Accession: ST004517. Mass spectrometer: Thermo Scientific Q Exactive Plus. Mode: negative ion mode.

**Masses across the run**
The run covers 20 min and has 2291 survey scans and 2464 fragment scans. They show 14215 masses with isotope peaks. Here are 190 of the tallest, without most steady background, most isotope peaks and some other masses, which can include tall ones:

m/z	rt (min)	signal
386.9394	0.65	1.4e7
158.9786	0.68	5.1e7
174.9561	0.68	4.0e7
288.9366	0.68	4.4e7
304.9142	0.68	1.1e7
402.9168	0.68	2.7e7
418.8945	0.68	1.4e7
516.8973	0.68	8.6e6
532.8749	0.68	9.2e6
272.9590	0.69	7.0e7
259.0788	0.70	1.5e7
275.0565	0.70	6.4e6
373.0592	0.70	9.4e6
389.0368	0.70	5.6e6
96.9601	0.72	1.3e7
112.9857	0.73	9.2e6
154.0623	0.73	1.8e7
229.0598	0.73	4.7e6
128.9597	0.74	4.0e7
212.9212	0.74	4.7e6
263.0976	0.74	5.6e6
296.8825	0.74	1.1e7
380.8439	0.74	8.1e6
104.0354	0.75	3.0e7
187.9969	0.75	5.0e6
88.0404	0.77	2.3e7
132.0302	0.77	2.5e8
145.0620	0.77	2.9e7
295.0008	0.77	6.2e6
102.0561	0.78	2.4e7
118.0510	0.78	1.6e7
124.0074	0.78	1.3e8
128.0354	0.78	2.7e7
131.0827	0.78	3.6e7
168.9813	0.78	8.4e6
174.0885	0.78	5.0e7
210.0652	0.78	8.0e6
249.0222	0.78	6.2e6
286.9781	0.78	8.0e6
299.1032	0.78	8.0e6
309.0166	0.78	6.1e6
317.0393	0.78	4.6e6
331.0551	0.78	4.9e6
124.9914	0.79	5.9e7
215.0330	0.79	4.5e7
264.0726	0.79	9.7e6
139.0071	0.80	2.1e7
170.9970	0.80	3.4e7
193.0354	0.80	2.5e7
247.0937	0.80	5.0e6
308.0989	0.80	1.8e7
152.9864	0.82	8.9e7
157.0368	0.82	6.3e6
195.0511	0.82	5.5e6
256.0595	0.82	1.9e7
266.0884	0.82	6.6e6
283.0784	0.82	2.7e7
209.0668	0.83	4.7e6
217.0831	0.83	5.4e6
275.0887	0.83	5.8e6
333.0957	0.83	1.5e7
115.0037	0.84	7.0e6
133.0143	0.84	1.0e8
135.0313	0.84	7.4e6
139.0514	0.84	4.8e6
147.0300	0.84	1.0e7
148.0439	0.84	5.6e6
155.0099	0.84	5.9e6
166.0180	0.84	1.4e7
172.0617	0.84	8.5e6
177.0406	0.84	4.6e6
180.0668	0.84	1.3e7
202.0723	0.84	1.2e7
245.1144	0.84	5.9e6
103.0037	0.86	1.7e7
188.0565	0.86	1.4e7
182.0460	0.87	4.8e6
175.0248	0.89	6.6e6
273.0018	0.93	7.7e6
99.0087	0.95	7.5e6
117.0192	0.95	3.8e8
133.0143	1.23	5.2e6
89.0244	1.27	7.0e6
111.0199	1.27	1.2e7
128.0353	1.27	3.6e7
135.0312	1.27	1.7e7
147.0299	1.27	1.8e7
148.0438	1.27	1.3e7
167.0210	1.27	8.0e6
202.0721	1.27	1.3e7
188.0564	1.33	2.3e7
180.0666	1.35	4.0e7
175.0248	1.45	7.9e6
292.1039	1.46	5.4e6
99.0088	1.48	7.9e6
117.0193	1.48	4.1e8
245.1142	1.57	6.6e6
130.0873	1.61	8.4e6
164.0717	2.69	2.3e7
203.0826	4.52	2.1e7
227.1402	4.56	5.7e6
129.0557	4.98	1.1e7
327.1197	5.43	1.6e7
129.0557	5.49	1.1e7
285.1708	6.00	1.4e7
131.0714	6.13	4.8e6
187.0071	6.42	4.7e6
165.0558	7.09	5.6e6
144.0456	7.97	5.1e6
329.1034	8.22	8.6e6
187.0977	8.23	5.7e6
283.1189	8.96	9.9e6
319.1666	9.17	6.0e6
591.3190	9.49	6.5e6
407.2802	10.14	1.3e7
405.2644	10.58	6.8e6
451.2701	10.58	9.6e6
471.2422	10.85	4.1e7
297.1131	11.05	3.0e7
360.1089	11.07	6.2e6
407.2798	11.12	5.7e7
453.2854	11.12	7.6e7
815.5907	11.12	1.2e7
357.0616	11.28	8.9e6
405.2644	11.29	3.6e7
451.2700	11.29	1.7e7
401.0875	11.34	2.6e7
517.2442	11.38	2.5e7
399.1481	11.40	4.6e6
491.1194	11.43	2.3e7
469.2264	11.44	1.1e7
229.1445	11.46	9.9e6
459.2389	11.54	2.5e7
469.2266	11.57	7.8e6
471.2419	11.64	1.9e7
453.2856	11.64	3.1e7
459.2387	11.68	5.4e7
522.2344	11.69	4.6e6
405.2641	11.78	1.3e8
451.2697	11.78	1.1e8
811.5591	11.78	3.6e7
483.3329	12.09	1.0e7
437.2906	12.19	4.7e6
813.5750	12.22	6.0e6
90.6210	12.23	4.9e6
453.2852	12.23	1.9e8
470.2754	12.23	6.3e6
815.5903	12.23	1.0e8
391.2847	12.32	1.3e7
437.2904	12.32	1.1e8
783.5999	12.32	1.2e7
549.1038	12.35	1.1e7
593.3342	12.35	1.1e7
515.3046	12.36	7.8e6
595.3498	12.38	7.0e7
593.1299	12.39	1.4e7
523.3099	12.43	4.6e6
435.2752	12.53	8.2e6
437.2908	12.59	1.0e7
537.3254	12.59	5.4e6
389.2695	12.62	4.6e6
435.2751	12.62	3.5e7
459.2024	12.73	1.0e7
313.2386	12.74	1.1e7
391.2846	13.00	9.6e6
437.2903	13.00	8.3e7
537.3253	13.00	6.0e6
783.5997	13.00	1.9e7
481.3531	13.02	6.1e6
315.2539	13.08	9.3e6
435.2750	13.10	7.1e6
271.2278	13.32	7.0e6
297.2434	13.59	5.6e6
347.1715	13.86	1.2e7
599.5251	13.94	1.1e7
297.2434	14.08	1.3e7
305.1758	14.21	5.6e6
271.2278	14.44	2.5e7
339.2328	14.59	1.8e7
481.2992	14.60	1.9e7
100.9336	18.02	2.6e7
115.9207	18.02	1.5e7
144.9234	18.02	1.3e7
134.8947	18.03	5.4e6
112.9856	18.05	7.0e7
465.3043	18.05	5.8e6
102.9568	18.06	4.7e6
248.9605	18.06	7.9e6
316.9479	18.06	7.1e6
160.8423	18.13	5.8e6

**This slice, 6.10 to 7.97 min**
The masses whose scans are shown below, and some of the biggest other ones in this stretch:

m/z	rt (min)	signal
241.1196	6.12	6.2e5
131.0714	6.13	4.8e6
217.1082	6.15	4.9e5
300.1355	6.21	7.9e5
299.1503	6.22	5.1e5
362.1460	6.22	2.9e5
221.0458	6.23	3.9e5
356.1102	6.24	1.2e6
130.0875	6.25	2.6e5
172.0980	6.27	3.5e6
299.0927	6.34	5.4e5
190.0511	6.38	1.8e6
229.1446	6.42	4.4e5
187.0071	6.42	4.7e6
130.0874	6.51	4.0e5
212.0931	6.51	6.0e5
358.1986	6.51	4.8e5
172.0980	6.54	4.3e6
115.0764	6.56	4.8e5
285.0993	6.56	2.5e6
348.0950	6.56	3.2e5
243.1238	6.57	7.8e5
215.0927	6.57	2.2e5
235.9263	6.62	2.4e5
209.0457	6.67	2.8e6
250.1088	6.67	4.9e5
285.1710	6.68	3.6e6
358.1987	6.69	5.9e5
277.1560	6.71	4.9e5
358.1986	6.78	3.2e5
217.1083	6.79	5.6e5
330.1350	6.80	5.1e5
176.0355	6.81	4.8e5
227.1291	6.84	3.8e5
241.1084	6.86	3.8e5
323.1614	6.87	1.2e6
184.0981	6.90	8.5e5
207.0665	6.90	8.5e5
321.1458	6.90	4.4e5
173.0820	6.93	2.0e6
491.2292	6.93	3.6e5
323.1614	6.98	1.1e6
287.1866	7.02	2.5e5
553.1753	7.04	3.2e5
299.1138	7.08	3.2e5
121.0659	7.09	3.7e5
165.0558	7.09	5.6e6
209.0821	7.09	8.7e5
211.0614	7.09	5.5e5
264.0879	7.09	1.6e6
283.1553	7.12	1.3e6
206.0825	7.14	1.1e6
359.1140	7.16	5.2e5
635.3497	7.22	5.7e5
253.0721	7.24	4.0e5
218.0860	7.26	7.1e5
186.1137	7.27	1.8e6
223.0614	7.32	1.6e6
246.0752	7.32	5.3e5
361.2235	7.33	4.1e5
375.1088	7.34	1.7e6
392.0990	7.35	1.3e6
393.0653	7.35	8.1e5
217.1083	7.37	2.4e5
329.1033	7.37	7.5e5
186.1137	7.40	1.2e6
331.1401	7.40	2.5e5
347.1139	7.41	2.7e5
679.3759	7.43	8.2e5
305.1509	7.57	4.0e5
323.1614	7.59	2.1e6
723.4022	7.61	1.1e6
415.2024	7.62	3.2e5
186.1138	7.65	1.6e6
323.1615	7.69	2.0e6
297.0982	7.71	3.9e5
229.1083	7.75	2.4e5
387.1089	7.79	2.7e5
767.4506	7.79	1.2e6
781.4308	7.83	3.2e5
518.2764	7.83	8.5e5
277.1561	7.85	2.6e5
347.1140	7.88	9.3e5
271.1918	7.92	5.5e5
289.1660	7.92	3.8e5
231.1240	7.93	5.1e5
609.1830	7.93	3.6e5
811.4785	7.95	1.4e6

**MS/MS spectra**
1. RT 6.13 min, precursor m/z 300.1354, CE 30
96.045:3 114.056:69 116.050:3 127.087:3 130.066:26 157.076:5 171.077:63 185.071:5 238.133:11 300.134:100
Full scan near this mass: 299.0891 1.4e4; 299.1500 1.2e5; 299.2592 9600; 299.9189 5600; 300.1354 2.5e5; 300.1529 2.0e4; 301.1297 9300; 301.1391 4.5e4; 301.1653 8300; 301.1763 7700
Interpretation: [M-H]- of C16H19N3O3; probably trp-pro, NC(Cc1c[nH]c2ccccc12)C(=O)N1CCCC1C(=O)O or a near isomer. Confidence 0.87.
Peak formulas, by exact mass: 300.134 C16H18N3O3- precursor | 185.071 C11H9N2O- (C5H9NO2 lost) | 171.077 C7H11N2O3- (C9H7N lost) | 130.066 C9H8N- (C7H10N2O3 lost) | 116.050 C8H6N- (C8H12N2O3 lost) | 114.056 C5H8NO2- (C11H10N2O lost) | 96.045 C5H6NO-

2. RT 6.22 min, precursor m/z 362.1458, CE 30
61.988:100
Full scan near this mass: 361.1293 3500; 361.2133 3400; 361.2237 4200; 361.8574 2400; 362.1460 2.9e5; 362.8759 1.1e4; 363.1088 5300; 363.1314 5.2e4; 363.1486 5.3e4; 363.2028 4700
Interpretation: Best ion formula, uncertain: C15H24NO9-. Confidence 0.62.

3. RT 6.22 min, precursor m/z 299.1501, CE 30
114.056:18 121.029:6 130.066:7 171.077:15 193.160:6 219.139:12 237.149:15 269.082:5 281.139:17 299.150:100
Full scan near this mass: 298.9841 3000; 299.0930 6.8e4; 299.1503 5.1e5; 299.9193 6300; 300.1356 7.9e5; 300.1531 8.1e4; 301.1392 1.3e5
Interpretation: C15H23O6-; most likely C15H24O6 as [M-H]-. No structure assigned. Confidence 0.74.
Peak formulas, by exact mass: 299.150 C15H23O6- precursor | 281.139 C15H21O5- (H2O lost) | 237.149 C14H21O3- (CH2O3 lost) | 219.139 C14H19O2- (CH4O4 lost) | 193.160 C13H21O- (C2H2O5 lost) | 121.029 C7H5O2- (C8H18O4 lost)

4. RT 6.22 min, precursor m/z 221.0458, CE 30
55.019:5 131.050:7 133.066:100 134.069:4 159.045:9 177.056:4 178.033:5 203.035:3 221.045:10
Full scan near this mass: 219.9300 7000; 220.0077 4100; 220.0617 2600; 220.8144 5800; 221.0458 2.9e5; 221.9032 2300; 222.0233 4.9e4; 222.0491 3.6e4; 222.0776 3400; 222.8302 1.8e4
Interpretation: Likely 2-Succinylbenzoate, O=C(O)CCC(=O)c1ccccc1C(=O)O (C11H10O5, [M-H]-). Confidence 0.74.
Possible structures for C11H10O5 [M-H]- (probability): 0.74 2-Succinylbenzoate, O=C(O)CCC(=O)c1ccccc1C(=O)O | 0.26 none of these
Peak formulas, by exact mass: 221.045 C11H9O5- precursor | 159.045 C10H7O2- (CH2O3 lost) | 133.066 C9H9O- (C2O4 lost) | 131.050 C9H7O- (C2H2O4 lost) | 55.019 C3H3O- (C8H6O4 lost)

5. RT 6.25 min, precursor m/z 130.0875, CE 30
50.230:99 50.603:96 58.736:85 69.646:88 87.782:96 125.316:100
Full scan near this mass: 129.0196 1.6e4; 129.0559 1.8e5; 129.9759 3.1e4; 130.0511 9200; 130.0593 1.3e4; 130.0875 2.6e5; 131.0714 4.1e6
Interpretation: Composition C6H12NO2-; not identified further. This scan alone may not settle the call. Much of the strong signal is not assigned to this ion.

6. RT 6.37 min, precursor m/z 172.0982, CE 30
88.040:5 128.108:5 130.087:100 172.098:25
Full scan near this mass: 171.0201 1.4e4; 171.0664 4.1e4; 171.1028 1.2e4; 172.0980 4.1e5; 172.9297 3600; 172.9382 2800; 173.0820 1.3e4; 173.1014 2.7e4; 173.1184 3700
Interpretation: [M-H]- of C8H15NO3; a weak lead is N-acetyl-l-leucine, CC(=O)NC(CC(C)C)C(=O)O or something close to it. Confidence 0.52.
Peak formulas, by exact mass: 172.098 C8H14NO3- precursor | 130.087 C6H12NO2- (C2H2O lost) | 128.108 C7H14NO- (CO2 lost) | 88.040 C3H6NO2- (C5H8O lost)

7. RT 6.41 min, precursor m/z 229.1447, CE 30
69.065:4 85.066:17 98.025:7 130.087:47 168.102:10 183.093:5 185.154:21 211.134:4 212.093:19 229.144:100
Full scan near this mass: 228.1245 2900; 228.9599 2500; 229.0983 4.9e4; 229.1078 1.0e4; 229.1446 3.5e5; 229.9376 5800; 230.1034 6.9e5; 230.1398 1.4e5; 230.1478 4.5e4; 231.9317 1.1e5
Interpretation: Composition C12H21O4-; not identified further.

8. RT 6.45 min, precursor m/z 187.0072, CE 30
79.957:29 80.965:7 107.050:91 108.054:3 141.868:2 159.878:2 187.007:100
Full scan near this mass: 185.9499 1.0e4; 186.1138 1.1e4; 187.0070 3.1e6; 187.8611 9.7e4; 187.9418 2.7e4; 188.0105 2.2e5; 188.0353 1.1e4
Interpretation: Likely p-Cresol sulfate, Cc1ccc(OS(=O)(=O)O)cc1 (C7H8O4S, [M-H]-). Confidence 0.74.
Possible structures for C7H8O4S [M-H]- (probability): 0.74 p-Cresol sulfate, Cc1ccc(OS(=O)(=O)O)cc1 | 0.05 o-cresol sulfate, Cc1ccccc1OS(=O)(=O)O | 0.21 none of these
Peak formulas, by exact mass: 187.007 C7H7O4S- precursor | 107.050 C7H7O- (piece *Oc1ccc(C)cc1) | 80.965 HO3S- (C7H6O lost)

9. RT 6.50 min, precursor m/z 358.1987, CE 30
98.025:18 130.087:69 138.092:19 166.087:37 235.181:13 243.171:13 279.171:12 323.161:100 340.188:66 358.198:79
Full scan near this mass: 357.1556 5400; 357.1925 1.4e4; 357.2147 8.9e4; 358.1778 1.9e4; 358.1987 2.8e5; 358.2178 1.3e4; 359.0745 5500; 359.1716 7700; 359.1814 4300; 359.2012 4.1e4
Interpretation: [M-H]- of C16H29N3O6; a weak lead is Asp-Ile-Leu, CCC(C)C(NC(=O)C(N)CC(=O)O)C(=O)NC(CC(C)C)C(=O)O or something close to it. Confidence 0.51.
Possible structures for C16H29N3O6 [M-H]- (probability): 0.08 Asp-Ile-Leu, CCC(C)C(NC(=O)C(N)CC(=O)O)C(=O)NC(CC(C)C)C(=O)O | 0.06 Asp-Ile-Ile, CCC(C)C(NC(=O)C(NC(=O)C(N)CC(=O)O)C(C)CC)C(=O)O | 0.06 Asp-Leu-Ile, CCC(C)C(NC(=O)C(CC(C)C)NC(=O)C(N)CC(=O)O)C(=O)O | 0.80 none of these
Peak formulas, by exact mass: 358.198 C16H28N3O6- precursor | 340.188 C16H26N3O5- (H2O lost) | 323.161 C16H23N2O5- (H2O + NH3 lost) | 279.171 C15H23N2O3- (CH5NO3 lost) | 243.171 C12H23N2O3- (C4H5NO3 lost) | 235.181 C14H23N2O- (C2H5NO5 lost) | 166.087 C9H12NO2- (C7H16N2O4 lost) | 138.092 C8H12NO- | 130.087 C6H12NO2- | 98.025 C4H4NO2-

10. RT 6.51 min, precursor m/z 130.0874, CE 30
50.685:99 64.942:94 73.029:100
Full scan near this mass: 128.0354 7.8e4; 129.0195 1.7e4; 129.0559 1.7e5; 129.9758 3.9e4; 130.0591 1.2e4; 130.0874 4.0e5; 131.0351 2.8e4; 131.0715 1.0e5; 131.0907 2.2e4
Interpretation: Composition C6H12NO2-; not identified further. This scan alone may not settle the call. Much of the strong signal is not assigned to this ion.

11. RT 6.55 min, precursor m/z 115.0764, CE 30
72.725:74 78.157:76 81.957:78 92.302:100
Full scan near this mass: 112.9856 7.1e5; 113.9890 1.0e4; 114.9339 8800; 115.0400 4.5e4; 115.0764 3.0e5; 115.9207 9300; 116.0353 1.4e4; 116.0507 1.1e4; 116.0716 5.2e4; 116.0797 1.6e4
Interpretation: Best ion formula, uncertain: C6H11O2-. May be an in-source fragment. Much of the strong signal is not assigned to this ion.

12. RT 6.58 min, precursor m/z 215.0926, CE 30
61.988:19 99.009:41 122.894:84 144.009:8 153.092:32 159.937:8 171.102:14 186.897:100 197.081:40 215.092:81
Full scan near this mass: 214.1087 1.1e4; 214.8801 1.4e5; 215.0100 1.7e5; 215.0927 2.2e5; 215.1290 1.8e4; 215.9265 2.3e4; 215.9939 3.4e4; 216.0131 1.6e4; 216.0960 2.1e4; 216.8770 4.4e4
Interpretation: Best ion formula, uncertain: C10H15O5-. The spectrum may be mixed.

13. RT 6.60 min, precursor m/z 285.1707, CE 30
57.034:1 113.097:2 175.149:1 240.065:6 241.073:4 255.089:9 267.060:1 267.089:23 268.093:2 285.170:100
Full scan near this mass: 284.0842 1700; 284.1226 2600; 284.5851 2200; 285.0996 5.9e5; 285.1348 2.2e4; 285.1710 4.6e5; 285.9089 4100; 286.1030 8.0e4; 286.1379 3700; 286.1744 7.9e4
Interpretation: Composition C15H25O5-; not identified further. This scan alone may not settle the call. The spectrum may be mixed.

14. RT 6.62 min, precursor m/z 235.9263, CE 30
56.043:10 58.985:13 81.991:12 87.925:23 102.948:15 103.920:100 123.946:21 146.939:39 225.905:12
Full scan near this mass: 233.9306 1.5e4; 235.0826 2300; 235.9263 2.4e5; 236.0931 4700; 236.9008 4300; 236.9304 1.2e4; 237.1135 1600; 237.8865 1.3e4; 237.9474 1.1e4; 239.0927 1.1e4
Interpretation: Reads as inorganic or metal-containing ion. Confidence 0.80.

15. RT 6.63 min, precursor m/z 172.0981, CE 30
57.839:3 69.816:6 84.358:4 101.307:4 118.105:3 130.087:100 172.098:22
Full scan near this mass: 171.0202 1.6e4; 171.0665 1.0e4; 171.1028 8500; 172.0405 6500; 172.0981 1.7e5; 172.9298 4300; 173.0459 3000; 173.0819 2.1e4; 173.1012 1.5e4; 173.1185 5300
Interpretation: C8H14NO3-; most likely C8H15NO3 as [M-H]-. No structure assigned. This scan alone may not settle the call. Confidence 0.93.
Possible structures for C8H15NO3 [M-H]- (probability): 0.47 N-acetyl-l-leucine, CC(=O)NC(CC(C)C)C(=O)O | 0.17 N-Acetyl-allo-isoleucine, CCC(C)C(NC(C)=O)C(=O)O | 0.36 none of these
Peak formulas, by exact mass: 172.098 C8H14NO3- precursor | 130.087 C6H12NO2- (C2H2O lost)

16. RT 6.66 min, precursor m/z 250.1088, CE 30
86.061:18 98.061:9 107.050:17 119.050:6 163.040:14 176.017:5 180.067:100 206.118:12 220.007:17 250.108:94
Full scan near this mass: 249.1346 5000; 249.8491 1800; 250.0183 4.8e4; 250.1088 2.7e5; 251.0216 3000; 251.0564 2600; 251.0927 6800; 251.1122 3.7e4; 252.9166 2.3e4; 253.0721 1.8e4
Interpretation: Tentatively Tyr-C4:0, CCCC(=O)NC(Cc1ccc(O)cc1)C(=O)O (C13H17NO4, [M-H]-). Confidence 0.68.
Possible structures for C13H17NO4 [M-H]- (probability): 0.68 Tyr-C4:0, CCCC(=O)NC(Cc1ccc(O)cc1)C(=O)O | 0.08 CC(C)C(=O)NC(Cc1ccc(O)cc1)C(=O)O | 0.24 none of these
Peak formulas, by exact mass: 250.108 C13H16NO4- precursor | 206.118 C12H16NO2- (CO2 lost) | 180.067 C9H10NO3- (C4H6O lost) | 163.040 C9H7O3- (C4H9NO lost) | 119.050 C8H7O- (C5H9NO3 lost) | 107.050 C7H7O- (C6H9NO3 lost) | 98.061 C5H8NO- (C8H8O3 lost) | 86.061 C4H8NO- (C9H8O3 lost)

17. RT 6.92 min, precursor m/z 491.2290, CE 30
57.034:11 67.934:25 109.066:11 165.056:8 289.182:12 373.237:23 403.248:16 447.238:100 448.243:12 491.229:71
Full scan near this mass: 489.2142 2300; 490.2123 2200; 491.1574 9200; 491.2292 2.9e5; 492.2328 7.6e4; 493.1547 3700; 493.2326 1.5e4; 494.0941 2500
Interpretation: C26H35O9-; most likely C26H36O9 as [M-H]-. No structure assigned. Confidence 0.87.
Peak formulas, by exact mass: 491.229 C26H35O9- precursor | 447.238 C25H35O7- (CO2 lost) | 403.248 C24H35O5- (C2O4 lost) | 373.237 C23H33O4- (C3H2O5 lost) | 165.056 C9H9O3- | 109.066 C7H9O- | 57.034 C3H5O-

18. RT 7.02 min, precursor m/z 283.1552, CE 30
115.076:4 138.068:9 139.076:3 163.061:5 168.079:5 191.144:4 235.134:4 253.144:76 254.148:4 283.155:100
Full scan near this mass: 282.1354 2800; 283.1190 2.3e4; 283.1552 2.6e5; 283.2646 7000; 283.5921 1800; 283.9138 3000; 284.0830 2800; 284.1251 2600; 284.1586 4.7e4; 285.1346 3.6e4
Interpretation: C15H23O5-; most likely C15H24O5 as [M-H]-. No structure assigned. Confidence 0.98.
Peak formulas, by exact mass: 283.155 C15H23O5- precursor | 253.144 C14H21O4- (CH2O lost) | 235.134 C14H19O3- (CH4O2 lost) | 191.144 C13H19O- (C2H4O4 lost) | 163.061 C6H11O5- (C9H12 lost) | 138.068 C8H10O2-• | 115.076 C6H11O2- (C9H12O3 lost)

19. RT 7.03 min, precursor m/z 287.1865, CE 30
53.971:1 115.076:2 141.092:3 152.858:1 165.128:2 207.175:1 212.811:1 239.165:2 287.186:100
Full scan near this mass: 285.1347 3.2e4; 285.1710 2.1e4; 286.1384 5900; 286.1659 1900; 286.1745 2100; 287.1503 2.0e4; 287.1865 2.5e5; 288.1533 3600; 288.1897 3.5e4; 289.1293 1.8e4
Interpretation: Composition C15H27O5-; not identified further. Confidence 0.95.
Possible structures for C15H28O5 [M-H]- (probability): 0.12 (3-hexanoyloxy-2-hydroxypropyl) hexanoate, CCCCCC(=O)OCC(O)COC(=O)CCCCC | 0.03 2,3-dihexanoyl-glycerol, CCCCCC(=O)OCC(CO)OC(=O)CCCCC | 0.85 none of these
Peak formulas, by exact mass: 287.186 C15H27O5- precursor | 239.165 C14H23O3- (CH4O2 lost) | 207.175 C14H23O- (CH4O4 lost) | 165.128 C11H17O- (C4H10O4 lost) | 141.092 C8H13O2- (C7H14O3 lost) | 115.076 C6H11O2- (C9H16O3 lost)

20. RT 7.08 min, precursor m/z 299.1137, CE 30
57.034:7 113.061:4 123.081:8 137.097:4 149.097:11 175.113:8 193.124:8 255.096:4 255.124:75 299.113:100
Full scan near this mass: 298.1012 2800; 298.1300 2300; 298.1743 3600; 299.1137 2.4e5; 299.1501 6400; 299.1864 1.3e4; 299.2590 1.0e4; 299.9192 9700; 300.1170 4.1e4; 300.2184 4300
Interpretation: C14H19O7-; most likely C14H20O7 as [M-H]-. No structure assigned. Confidence 0.97.
Peak formulas, by exact mass: 299.113 C14H19O7- precursor | 255.124 C13H19O5- (CO2 lost) | 193.124 C12H17O2- (C2H2O5 lost) | 175.113 C12H15O- (C2H4O6 lost) | 149.097 C10H13O- (C4H6O6 lost) | 137.097 C9H13O- (C5H6O6 lost) | 123.081 C8H11O- (C6H8O6 lost) | 113.061 C6H9O2- (C8H10O5 lost) | 57.034 C3H5O-

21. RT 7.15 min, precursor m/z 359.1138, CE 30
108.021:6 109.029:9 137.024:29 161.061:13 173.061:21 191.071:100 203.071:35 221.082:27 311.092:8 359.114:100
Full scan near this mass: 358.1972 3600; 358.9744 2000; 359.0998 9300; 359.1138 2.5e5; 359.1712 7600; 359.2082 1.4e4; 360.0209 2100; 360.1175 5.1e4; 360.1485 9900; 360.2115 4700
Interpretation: C19H19O7-; most likely C19H20O7 as [M-H]-. No structure assigned. Confidence 0.99.
Possible structures for C19H20O7 [M-H]- (probability): 0.15 OCC1C(Cc2ccc(O)c(O)c2)COC1c1cc2c(cc1O)OCO2 | 0.05 OCC1C(c2ccc(O)c(O)c2)OCC1C(O)c1ccc2c(c1)OCO2 (in silico) | 0.03 OCC1C(c2ccc3c(c2)OCO3)OCC1C(O)c1ccc(O)c(O)c1 (in silico) | 0.77 none of these
Peak formulas, by exact mass: 359.114 C19H19O7- precursor | 311.092 C18H15O5- (CH4O2 lost) | 221.082 C12H13O4- (C7H6O3 lost) | 203.071 C12H11O3- (C7H8O4 lost) | 191.071 C11H11O3- (C8H8O4 lost) | 173.061 C11H9O2- (C8H10O5 lost) | 161.061 C10H9O2- (C9H10O5 lost) | 137.024 C7H5O3- | 109.029 C6H5O2-

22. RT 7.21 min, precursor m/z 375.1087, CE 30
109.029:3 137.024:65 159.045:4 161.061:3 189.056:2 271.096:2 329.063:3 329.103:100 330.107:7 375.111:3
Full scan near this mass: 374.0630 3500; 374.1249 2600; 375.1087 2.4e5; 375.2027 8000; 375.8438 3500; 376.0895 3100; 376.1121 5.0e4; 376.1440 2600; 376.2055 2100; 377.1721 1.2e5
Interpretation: Composition C19H19O8-; not identified further. Confidence 1.00. Class: Furanoid lignans.
Peak formulas, by exact mass: 375.111 C19H19O8- precursor | 329.103 C18H17O6- (CH2O2 lost) | 159.045 C10H7O2- | 137.024 C7H5O3-

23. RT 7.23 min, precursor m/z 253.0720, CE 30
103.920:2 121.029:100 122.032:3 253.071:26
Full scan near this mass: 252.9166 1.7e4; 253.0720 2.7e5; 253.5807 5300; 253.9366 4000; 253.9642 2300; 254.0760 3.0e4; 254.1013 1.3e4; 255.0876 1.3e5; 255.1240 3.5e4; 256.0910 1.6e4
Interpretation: Best ion formula, uncertain: C12H13O6-. Confidence 0.67.
Possible structures for C12H14O6 [M-H]- (probability): 0.18 4-[2-(2-hydroxyethoxy)ethoxycarbonyl]benzoic acid, O=C(O)c1ccc(C(=O)OCCOCCO)cc1 | 0.03 4-(2,4-dihydroxybutoxycarbonyl)benzoic acid, O=C(O)c1ccc(C(=O)OCC(O)CCO)cc1 | 0.79 none of these
Peak formulas, by exact mass: 253.071 C12H13O6- precursor | 121.029 C7H5O2- (C5H8O4 lost)

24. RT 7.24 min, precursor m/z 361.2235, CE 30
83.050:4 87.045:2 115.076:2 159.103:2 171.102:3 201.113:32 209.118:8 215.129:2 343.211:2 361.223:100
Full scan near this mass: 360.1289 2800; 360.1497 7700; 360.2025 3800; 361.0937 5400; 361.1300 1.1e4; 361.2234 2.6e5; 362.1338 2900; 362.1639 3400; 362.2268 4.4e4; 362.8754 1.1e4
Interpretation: C18H33O7-; most likely C18H34O7 as [M-H]-. No structure assigned. Confidence 0.96.
Peak formulas, by exact mass: 361.223 C18H33O7- precursor | 343.211 C18H31O6- (H2O lost) | 215.129 C11H19O4- (C7H14O3 lost) | 201.113 C10H17O4- (C8H16O3 lost) | 171.102 C9H15O3- (C9H18O4 lost) | 159.103 C8H15O3- | 115.076 C6H11O2- | 87.045 C4H7O2- | 83.050 C5H7O-

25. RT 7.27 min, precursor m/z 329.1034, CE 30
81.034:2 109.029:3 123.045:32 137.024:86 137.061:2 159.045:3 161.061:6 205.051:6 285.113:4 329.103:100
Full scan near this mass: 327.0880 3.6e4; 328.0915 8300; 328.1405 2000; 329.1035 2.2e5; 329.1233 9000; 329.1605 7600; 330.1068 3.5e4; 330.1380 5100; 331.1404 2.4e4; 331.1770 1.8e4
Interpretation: Composition C18H17O6-; not identified further. Confidence 1.00. Class: Furanoid lignans.
Peak formulas, by exact mass: 329.103 C18H17O6- precursor | 285.113 C17H17O4- (CO2 lost) | 205.051 C11H9O4- (C7H8O2 lost) | 161.061 C10H9O2- (C8H8O4 lost) | 159.045 C10H7O2- (C8H10O4 lost) | 137.024 C7H5O3- (C11H12O3 lost) | 123.045 C7H7O2-

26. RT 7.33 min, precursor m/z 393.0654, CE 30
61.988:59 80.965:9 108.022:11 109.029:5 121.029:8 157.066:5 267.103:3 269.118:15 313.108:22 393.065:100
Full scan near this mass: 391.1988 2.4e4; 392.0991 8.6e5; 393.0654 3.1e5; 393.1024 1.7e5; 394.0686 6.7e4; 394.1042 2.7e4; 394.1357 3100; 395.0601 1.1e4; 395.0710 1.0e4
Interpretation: Mass differences fit SO3 to 313.108.

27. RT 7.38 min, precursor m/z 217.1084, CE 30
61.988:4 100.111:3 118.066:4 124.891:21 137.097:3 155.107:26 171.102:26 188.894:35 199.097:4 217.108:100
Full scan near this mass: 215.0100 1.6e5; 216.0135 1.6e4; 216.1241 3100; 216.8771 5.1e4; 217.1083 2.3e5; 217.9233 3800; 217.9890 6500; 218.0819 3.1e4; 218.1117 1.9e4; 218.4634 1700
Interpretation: Composition C10H17O5-; not identified further.

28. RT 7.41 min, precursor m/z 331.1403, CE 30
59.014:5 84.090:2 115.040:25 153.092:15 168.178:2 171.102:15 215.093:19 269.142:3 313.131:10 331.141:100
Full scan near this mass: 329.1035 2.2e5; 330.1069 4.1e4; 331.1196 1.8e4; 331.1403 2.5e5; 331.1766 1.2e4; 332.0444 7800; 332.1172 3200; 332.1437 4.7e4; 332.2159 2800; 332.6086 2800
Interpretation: C15H23O8-; most likely C15H24O8 as [M-H]-. No structure assigned. Confidence 0.87.
Peak formulas, by exact mass: 331.141 C15H23O8- precursor | 215.093 C10H15O5- (C5H8O3 lost) | 171.102 C9H15O3- (C6H8O5 lost) | 153.092 C9H13O2- (C6H10O6 lost) | 115.040 C5H7O3- | 59.014 C2H3O2-

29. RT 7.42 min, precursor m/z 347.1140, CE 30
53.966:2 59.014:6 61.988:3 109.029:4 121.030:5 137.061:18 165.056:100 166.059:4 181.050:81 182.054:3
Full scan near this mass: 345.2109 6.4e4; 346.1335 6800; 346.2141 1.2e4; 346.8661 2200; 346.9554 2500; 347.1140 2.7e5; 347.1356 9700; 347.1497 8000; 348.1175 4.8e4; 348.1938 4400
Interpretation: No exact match. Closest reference: 1,7-bis(3,4-dihydroxyphenyl)-6-hydroxyheptan-3-one, O=C(CCc1ccc(O)c(O)c1)CCC(O)Cc1ccc(O)c(O)c1 ([M-H]- 345.1344), shifted by +1.9793 (+O -CH2). So [M-H]- of C18H20O7. The formula is firmer than the structure.
Peak formulas, by exact mass: 181.050 C9H9O4- (C9H10O3 lost) | 165.056 C9H9O3- (C9H10O4 lost) | 121.030 C7H5O2- | 109.029 C6H5O2- | 59.014 C2H3O2-

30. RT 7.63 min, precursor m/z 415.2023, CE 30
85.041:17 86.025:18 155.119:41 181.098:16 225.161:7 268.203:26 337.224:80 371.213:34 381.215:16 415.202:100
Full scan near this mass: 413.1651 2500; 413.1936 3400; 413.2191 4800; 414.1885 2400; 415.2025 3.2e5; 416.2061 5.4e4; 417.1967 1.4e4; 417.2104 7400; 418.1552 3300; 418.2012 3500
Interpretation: C18H31N4O5S-; most likely C18H32N4O5S as [M-H]-. No structure assigned. Confidence 0.94.
Peak formulas, by exact mass: 415.202 C18H31N4O5S- precursor | 381.215 C18H29N4O5- (H2S lost) | 371.213 C17H31N4O3S- (CO2 lost) | 337.224 C17H29N4O3- (CH2O2S lost) | 268.203 C14H26N3O2- (C4H5NO3S lost) | 225.161 C12H21N2O2- (C6H10N2O3S lost) | 181.098 C9H13N2O2- | 155.119 C8H15N2O- | 86.025 C3H4NO2- | 85.041 C3H5N2O-

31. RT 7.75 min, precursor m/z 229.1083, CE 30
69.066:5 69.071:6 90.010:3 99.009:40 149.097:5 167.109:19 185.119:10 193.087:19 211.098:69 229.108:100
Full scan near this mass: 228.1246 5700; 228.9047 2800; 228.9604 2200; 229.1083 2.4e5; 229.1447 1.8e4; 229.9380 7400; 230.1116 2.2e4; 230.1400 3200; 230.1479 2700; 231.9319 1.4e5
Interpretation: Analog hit: 4-Oxododecanedioic acid | O=C(O)CCCCCCCC(=O)CCC(=O)O | [M-H]- | delta -14.0157 | -CH2. Ion C11H17O5-, neutral C11H18O5. Reads as one CH2 fewer (demethylated form or lower homolog). The formula is firmer than the structure.
Peak formulas, by exact mass: 229.108 C11H17O5- precursor | 211.098 C11H15O4- (H2O lost) | 193.087 C11H13O3- (2 H2O lost) | 185.119 C10H17O3- (CO2 lost) | 149.097 C10H13O- (CH4O4 lost) | 99.009 C4H3O3- (C7H14O2 lost)

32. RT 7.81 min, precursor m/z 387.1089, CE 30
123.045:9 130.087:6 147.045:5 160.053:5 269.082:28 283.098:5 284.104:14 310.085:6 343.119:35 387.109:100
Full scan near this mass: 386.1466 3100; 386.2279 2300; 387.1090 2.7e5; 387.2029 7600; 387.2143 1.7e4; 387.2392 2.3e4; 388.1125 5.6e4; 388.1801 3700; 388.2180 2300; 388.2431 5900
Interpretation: Composition C20H19O8-; not identified further. Confidence 1.00.
Peak formulas, by exact mass: 387.109 C20H19O8- precursor | 343.119 C19H19O6- (CO2 lost) | 310.085 C18H14O5-• | 284.104 C17H16O4-• | 283.098 C17H15O4- (C3H4O4 lost) | 269.082 C16H13O4- (C4H6O4 lost) | 160.053 C10H8O2-• | 147.045 C9H7O2- | 123.045 C7H7O2-

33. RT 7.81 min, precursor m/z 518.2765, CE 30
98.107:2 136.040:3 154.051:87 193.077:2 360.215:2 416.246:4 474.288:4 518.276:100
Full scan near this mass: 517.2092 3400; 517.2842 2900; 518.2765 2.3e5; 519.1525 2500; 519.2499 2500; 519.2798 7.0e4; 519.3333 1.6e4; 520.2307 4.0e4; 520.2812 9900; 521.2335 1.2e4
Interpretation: Composition C28H40NO8-; not identified further. Confidence 0.96.
Peak formulas, by exact mass: 518.276 C28H40NO8- precursor | 154.051 C7H8NO3-

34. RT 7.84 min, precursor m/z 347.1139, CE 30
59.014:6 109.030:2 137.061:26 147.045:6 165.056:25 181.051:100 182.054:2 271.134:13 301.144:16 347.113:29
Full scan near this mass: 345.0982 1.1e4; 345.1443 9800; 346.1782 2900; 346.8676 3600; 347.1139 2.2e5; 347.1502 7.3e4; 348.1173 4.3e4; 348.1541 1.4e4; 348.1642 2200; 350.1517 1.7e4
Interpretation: Composition C18H19O7-; not identified further. Confidence 0.99.
Peak formulas, by exact mass: 347.113 C18H19O7- precursor | 181.051 C9H9O4- (C9H10O3 lost) | 165.056 C9H9O3- (C9H10O4 lost) | 147.045 C9H7O2- | 137.061 C8H9O2- | 59.014 C2H3O2-

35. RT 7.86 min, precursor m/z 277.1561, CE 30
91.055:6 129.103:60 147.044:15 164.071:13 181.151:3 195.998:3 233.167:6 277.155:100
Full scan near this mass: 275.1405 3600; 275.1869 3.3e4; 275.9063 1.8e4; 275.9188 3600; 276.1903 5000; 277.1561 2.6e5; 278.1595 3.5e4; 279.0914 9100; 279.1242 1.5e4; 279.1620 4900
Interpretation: Composition C15H21N2O3-; not identified further. Confidence 1.00.
Peak formulas, by exact mass: 277.155 C15H21N2O3- precursor | 233.167 C14H21N2O- (CO2 lost) | 164.071 C9H10NO2- (C6H11NO lost) | 147.044 C9H7O2- (C6H14N2O lost) | 129.103 C6H13N2O- (C9H8O2 lost) | 91.055 C7H7- (C8H14N2O3 lost)

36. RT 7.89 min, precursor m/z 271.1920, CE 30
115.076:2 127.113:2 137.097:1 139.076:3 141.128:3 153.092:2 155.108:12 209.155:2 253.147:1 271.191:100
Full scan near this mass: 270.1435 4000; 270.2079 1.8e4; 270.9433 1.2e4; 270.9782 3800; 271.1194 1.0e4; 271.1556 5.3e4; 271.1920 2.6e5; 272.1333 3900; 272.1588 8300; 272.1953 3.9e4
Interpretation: C15H27O4-; most likely C15H28O4 as [M-H]-. No structure assigned. Confidence 0.83.
Peak formulas, by exact mass: 271.191 C15H27O4- precursor | 209.155 C13H21O2- (C2H6O2 lost) | 155.108 C9H15O2- (C6H12O2 lost) | 153.092 C9H13O2- (C6H14O2 lost) | 141.128 C9H17O- (C6H10O3 lost) | 139.076 C8H11O2- (C7H16O2 lost) | 137.097 C9H13O- (C6H14O3 lost) | 127.113 C8H15O- (C7H12O3 lost) | 115.076 C6H11O2- (C9H16O2 lost)

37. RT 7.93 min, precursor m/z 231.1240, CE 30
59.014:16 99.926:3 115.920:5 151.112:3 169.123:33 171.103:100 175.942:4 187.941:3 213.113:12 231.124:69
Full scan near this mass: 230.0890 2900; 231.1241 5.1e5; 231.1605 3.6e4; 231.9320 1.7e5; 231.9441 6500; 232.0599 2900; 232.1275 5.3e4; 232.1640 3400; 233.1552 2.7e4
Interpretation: Composition C11H19O5-; not identified further. Confidence 1.00.
Peak formulas, by exact mass: 231.124 C11H19O5- precursor | 213.113 C11H17O4- (H2O lost) | 171.103 C9H15O3- (C2H4O2 lost) | 169.123 C10H17O2- (CH2O3 lost) | 59.014 C2H3O2- (C9H16O3 lost)

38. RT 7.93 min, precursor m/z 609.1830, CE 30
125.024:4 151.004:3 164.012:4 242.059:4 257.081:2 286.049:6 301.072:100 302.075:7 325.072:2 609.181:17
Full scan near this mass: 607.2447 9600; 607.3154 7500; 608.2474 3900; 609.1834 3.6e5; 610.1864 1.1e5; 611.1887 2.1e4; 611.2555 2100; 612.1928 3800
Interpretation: Level 2: Hesperidin | C28H34O15 | [M-H]- | COc1ccc(C2CC(=O)c3c(O)cc(OC4OC(COC5OC(C)C(O)C(O)C5O)C(O)C(O)C4O)cc3O2)cc1O Alternative with the same formula: Neohesperidin (COc1ccc(C2CC(=O)c3c(O)cc(OC4OC(CO)C(O)C(O)C4OC4OC(C)C(O)C(O)C4O)cc3O2)cc1O).
Peak formulas, by exact mass: 609.181 C28H33O15- precursor | 325.072 C18H13O6- | 301.072 C16H13O6- | 125.024 C6H5O3-

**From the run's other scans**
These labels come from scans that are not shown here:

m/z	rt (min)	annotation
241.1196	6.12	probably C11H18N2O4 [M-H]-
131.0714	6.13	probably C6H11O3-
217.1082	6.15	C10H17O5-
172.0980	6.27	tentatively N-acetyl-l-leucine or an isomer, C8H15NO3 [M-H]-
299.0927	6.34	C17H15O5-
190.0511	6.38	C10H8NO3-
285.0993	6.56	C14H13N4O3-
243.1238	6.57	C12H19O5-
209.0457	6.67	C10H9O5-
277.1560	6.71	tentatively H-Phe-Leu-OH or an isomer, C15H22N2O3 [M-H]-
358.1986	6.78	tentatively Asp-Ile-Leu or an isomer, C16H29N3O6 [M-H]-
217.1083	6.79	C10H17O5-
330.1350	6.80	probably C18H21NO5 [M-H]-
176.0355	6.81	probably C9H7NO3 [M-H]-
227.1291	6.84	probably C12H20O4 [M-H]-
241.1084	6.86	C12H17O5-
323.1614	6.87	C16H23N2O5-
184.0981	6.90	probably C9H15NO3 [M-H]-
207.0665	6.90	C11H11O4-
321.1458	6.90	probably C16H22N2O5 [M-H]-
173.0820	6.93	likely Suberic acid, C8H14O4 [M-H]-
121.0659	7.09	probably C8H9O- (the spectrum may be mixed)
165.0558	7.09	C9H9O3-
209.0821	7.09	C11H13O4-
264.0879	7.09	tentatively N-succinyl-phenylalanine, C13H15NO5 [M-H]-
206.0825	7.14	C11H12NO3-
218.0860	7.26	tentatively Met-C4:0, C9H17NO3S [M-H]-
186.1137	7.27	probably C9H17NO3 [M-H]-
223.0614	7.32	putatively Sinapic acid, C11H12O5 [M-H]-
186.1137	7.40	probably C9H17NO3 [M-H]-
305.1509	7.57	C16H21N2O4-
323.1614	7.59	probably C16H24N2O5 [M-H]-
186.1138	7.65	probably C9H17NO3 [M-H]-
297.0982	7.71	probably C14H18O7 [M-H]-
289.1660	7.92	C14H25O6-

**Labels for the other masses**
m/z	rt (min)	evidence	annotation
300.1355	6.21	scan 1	likely trp-pro or an isomer, C16H19N3O3 [M-H]-
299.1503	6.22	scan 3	probably C15H24O6 [M-H]-
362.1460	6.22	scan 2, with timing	probably [M+NO3]- of the molecule that gives 299.1503 (C15H24O6)
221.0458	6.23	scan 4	likely 2-Succinylbenzoate, C11H10O5 [M-H]-
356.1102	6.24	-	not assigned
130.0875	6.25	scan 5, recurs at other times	probably C6H12NO2- (the spectrum may be mixed) (perhaps background, or a peak's tail)
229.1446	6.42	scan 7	probably C12H21O4-
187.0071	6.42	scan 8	likely p-Cresol sulfate, C7H8O4S [M-H]-
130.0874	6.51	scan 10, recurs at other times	probably C6H12NO2- (the spectrum may be mixed) (perhaps background, or a peak's tail)
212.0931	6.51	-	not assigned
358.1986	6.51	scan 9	tentatively Asp-Ile-Leu or an isomer, C16H29N3O6 [M-H]-
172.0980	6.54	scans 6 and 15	tentatively N-acetyl-l-leucine or an isomer, C8H15NO3 [M-H]-
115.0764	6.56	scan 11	tentatively C6H11O2- (the spectrum may be mixed)
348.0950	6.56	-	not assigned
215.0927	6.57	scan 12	tentatively C10H15O5- (the spectrum may be mixed)
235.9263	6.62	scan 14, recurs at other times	probably an inorganic or metal-containing ion (perhaps background, or a peak's tail)
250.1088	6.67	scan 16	tentatively Tyr-C4:0, C13H17NO4 [M-H]-
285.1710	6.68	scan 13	probably C15H25O5- (the spectrum may be mixed)
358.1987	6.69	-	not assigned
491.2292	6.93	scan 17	probably C26H36O9 [M-H]-
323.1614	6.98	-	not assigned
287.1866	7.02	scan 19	C15H27O5-
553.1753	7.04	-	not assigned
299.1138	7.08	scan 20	probably C14H20O7 [M-H]-
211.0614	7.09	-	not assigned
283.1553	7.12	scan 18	probably C15H24O5 [M-H]-
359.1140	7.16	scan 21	probably C19H20O7 [M-H]-
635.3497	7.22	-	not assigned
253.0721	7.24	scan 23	tentatively C12H13O6-
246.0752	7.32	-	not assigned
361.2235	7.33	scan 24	probably C18H34O7 [M-H]-
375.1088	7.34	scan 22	C19H19O8-
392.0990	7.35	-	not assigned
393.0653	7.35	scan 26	not assigned
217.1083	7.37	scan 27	probably C10H17O5-
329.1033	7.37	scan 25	C18H17O6-
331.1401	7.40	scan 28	probably C15H24O8 [M-H]-
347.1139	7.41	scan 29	probably C18H20O7 [M-H]-
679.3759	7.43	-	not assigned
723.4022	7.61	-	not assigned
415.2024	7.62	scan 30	probably C18H32N4O5S [M-H]-
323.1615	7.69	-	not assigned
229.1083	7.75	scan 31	probably C11H18O5 [M-H]-
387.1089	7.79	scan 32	C20H19O8-
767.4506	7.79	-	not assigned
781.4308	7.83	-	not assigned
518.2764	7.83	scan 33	C28H40NO8-
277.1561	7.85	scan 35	C15H21N2O3-
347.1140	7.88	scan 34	C18H19O7-
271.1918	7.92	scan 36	probably C15H28O4 [M-H]-
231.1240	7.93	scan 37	C11H19O5-
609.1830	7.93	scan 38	putatively Hesperidin or an isomer, C28H34O15 [M-H]-
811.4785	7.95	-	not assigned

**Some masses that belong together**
- At 6.22 min, 2 masses probably come from one molecule, C15H24O6: 299.1503 [M-H]- and 362.1460 [M+NO3]-.